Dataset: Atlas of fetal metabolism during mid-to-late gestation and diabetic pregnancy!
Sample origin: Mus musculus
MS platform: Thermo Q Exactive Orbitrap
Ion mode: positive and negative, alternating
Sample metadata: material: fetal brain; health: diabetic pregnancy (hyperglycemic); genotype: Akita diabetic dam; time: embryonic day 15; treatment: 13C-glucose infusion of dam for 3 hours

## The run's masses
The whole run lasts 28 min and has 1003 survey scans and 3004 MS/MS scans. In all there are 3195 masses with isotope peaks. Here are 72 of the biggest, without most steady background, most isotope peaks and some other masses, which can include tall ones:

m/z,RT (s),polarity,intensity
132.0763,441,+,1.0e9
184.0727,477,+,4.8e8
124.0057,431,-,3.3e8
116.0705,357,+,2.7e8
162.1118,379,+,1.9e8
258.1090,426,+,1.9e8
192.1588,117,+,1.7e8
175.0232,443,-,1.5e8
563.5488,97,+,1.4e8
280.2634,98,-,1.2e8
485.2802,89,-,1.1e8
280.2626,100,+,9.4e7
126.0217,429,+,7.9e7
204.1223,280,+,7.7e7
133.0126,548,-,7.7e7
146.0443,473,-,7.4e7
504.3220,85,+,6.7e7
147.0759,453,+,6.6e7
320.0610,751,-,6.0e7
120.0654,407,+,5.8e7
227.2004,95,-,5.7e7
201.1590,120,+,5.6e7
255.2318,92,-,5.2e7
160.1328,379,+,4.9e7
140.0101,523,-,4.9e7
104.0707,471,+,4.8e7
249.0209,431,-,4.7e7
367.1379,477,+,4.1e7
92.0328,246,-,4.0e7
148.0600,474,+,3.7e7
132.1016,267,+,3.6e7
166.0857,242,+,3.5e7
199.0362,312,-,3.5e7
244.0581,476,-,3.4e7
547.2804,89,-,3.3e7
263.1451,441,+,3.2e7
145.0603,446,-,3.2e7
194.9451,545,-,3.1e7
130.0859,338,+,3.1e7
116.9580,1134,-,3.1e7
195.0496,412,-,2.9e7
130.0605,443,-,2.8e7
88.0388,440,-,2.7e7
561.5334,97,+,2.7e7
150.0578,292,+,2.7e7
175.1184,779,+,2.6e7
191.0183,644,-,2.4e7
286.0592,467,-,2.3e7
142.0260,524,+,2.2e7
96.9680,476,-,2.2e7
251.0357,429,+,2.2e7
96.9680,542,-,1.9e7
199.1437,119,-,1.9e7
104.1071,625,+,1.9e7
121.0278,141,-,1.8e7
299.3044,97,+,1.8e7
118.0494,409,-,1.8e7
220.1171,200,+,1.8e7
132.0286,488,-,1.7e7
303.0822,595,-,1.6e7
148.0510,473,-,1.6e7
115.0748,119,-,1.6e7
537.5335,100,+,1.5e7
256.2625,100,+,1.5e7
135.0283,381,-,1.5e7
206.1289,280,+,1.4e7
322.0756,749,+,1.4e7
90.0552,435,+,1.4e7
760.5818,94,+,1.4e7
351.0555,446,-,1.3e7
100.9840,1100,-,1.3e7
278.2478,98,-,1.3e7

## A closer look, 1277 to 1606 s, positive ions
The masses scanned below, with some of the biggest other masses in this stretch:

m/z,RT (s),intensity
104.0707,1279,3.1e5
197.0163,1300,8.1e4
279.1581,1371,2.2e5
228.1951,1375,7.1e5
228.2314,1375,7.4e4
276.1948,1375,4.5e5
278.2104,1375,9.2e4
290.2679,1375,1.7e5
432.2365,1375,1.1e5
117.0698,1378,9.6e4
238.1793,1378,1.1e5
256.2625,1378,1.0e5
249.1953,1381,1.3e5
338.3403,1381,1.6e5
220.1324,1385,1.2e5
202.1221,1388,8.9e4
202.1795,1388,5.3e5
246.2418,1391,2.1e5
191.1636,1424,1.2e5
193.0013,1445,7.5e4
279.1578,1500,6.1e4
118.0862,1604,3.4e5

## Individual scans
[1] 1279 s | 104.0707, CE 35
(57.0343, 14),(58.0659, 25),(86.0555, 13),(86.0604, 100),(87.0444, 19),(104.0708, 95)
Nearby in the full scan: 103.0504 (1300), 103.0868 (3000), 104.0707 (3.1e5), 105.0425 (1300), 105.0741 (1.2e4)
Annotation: The ion is C4H10NO2+.
Structure candidates for C4H9NO2 [M+H]+, most likely first: 3-aminoisobutanoic acid, CC(CN)C(=O)O (0.06); 1-amino-1-hydroxybutan-2-one, CCC(=O)C(N)O (0.03); 4-amino-3-hydroxybutan-2-one, CC(=O)C(O)CN (0.03); not listed (0.88)
Fragment ions: 104.0708 C4H10NO2+ (precursor); 87.0444 C4H7O2+ (loss of NH3); 86.0604 C4H8NO+ (loss of H2O); 58.0659 C3H8N+ (loss of CH2O2); 57.0343 C3H5O+ (loss of CH5NO)

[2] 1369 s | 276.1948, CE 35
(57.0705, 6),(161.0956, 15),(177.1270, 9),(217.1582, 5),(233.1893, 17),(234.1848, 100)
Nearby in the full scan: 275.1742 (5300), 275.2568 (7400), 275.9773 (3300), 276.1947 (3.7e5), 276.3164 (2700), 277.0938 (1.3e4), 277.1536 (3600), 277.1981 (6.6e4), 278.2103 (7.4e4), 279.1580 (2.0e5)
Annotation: The ion is C17H26NO2+.
Structure candidates for C17H25NO2 [M+H]+, most likely first: CC(C)(C)c1cc(C2CC(=O)N2)cc(C(C)(C)C)c1O (in silico) (0.10); 3-(3,5-ditert-butyl-2-hydroxyphenyl)prop-2-enamide, CC(C)(C)c1cc(C=CC(N)=O)c(O)c(C(C)(C)C)c1 (0.03); not listed (0.87)
Fragment ions: 234.1848 C15H24NO+ (loss of C2H2O); 233.1893 C16H25O+ (loss of HNCO); 217.1582 C15H21O+ (loss of C2H5NO); 177.1270 C12H17O+ (loss of C5H9NO); 161.0956 C11H13O+ (loss of C6H13NO); 57.0705 C4H9+

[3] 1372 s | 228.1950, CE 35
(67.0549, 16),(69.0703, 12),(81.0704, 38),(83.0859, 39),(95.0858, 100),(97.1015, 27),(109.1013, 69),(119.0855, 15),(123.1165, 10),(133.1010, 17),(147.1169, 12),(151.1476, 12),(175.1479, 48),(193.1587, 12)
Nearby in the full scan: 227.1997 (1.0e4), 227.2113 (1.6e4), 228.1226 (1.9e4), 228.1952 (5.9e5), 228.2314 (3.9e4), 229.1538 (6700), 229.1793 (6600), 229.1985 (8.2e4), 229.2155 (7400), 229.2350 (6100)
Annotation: The ion is C13H26NO2+.
Fragment ions: 193.1587 C13H21O+ (loss of H2O + NH3); 175.1479 C13H19+ (loss of 2 H2O + NH3); 151.1476 C11H19+ (loss of C2H7NO2); 147.1169 C11H15+; 133.1010 C10H13+; 123.1165 C9H15+ (loss of C4H11NO2); 119.0855 C9H11+; 109.1013 C8H13+ (loss of C5H13NO2); 97.1015 C7H13+ (loss of C6H13NO2); 95.0858 C7H11+ (loss of C6H15NO2); 83.0859 C6H11+ (loss of C7H15NO2); 81.0704 C6H9+ (loss of C7H17NO2); 69.0703 C5H9+ (loss of C8H17NO2); 67.0549 C5H7+ (loss of C8H19NO2)

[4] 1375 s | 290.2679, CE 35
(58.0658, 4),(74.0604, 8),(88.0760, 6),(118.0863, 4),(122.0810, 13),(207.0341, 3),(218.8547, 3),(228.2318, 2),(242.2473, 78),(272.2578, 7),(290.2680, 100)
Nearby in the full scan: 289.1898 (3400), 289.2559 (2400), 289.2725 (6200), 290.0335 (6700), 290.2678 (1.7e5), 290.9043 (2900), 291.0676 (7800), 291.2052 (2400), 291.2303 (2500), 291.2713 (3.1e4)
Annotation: C16H36NO3+; most likely C16H35NO3 as [M+H]+. No structure assigned. Class: Organonitrogen compounds.
Structure candidates for C16H35NO3 [M+H]+, most likely first: N,N-bis(2-hydroxyethyl)dodecan-1-amine oxide, CCCCCCCCCCCC[N+]([O-])(CCO)CCO (0.49); not listed (0.51)
Fragment ions: 290.2680 C16H36NO3+ (precursor); 272.2578 C16H34NO2+ (loss of H2O); 242.2473 C15H32NO+ (loss of CH4O2); 122.0810 C4H12NO3+ (loss of C12H24); 118.0863 C5H12NO2+ (loss of C11H24O); 88.0760 C4H10NO+; 74.0604 C3H8NO+; 58.0658 C3H8N+

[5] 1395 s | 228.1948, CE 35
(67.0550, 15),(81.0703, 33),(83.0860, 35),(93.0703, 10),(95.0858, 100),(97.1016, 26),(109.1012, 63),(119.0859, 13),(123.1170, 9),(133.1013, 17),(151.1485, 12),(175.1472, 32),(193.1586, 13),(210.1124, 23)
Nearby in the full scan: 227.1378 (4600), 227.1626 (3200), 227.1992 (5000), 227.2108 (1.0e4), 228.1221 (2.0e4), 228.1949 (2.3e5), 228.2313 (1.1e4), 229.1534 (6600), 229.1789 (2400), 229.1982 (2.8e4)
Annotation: The ion is C13H26NO2+.
Fragment ions: 193.1586 C13H21O+ (loss of H2O + NH3); 175.1472 C13H19+ (loss of 2 H2O + NH3); 151.1485 C11H19+ (loss of C2H7NO2); 133.1013 C10H13+; 123.1170 C9H15+ (loss of C4H11NO2); 119.0859 C9H11+; 109.1012 C8H13+ (loss of C5H13NO2); 97.1016 C7H13+ (loss of C6H13NO2); 95.0858 C7H11+ (loss of C6H15NO2); 93.0703 C7H9+; 83.0860 C6H11+ (loss of C7H15NO2); 81.0703 C6H9+ (loss of C7H17NO2); 67.0550 C5H7+ (loss of C8H19NO2)

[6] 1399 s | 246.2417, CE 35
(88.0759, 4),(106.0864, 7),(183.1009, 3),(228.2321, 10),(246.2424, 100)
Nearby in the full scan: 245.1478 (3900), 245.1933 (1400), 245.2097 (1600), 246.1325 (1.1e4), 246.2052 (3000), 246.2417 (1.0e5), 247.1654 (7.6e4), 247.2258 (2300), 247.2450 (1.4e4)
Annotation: The ion is C14H32NO2+.
Fragment ions: 246.2424 C14H32NO2+ (precursor); 228.2321 C14H30NO+ (loss of H2O); 106.0864 C4H12NO2+ (loss of C10H20); 88.0759 C4H10NO+ (loss of C10H22O)

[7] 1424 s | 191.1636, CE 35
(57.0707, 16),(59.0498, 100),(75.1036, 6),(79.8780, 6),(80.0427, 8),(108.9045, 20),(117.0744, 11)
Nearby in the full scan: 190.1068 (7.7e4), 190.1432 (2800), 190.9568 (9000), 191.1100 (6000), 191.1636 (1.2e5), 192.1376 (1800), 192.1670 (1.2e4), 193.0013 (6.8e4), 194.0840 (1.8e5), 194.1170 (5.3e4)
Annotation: C10H23O3+; most likely C10H22O3 as [M+H]+. No structure assigned. Class: Organooxygen compounds.
Structure candidates for C10H22O3 [M+H]+, most likely first: 1-(1-butoxypropan-2-yloxy)propan-2-ol, CCCCOCC(C)OCC(C)O (0.19); 2-(2-butoxypropoxy)propan-1-ol, CCCCOC(C)COC(C)CO (0.03); not listed (0.78)
Fragment ions: 59.0498 C3H7O+ (loss of C7H16O2); 57.0707 C4H9+ (loss of C6H14O3)

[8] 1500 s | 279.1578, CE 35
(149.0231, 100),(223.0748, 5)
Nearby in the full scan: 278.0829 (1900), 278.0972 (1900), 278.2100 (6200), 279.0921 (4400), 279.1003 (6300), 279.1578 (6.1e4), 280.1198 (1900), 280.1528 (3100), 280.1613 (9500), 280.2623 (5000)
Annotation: The ion is C16H23O4+.
Fragment ions: 149.0231 C8H5O3+ (loss of C8H18O)

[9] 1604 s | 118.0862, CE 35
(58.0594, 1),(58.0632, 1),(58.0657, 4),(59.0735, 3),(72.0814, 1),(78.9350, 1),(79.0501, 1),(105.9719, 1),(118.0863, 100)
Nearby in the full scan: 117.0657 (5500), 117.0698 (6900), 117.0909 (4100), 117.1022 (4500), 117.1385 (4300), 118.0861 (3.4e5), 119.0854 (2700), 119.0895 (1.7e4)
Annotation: The ion is C5H12NO2+.
Fragment ions: 118.0863 C5H12NO2+ (precursor); 72.0814 C4H10N+ (loss of CH2O2); 58.0657 C3H8N+ (loss of C2H4O2)

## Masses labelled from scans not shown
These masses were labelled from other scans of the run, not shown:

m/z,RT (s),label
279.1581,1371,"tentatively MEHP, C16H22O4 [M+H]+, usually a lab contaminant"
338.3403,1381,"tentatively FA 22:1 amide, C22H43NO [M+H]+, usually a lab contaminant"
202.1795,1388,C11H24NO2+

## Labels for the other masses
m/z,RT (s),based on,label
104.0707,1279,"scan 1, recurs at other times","C4H10NO2+ (perhaps background, or a peak's tail)"
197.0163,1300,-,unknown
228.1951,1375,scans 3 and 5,C13H26NO2+
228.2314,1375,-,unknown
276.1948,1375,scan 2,C17H26NO2+
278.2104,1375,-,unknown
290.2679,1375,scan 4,probably C16H35NO3 [M+H]+
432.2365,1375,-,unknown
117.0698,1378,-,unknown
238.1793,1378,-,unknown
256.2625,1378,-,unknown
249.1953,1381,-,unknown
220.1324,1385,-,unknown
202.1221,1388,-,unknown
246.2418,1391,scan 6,C14H32NO2+
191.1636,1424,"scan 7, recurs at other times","probably C10H22O3 [M+H]+ (perhaps background, or a peak's tail)"
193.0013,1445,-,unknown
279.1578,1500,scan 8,C16H23O4+
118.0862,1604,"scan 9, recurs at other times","C5H12NO2+ (perhaps background, or a peak's tail)"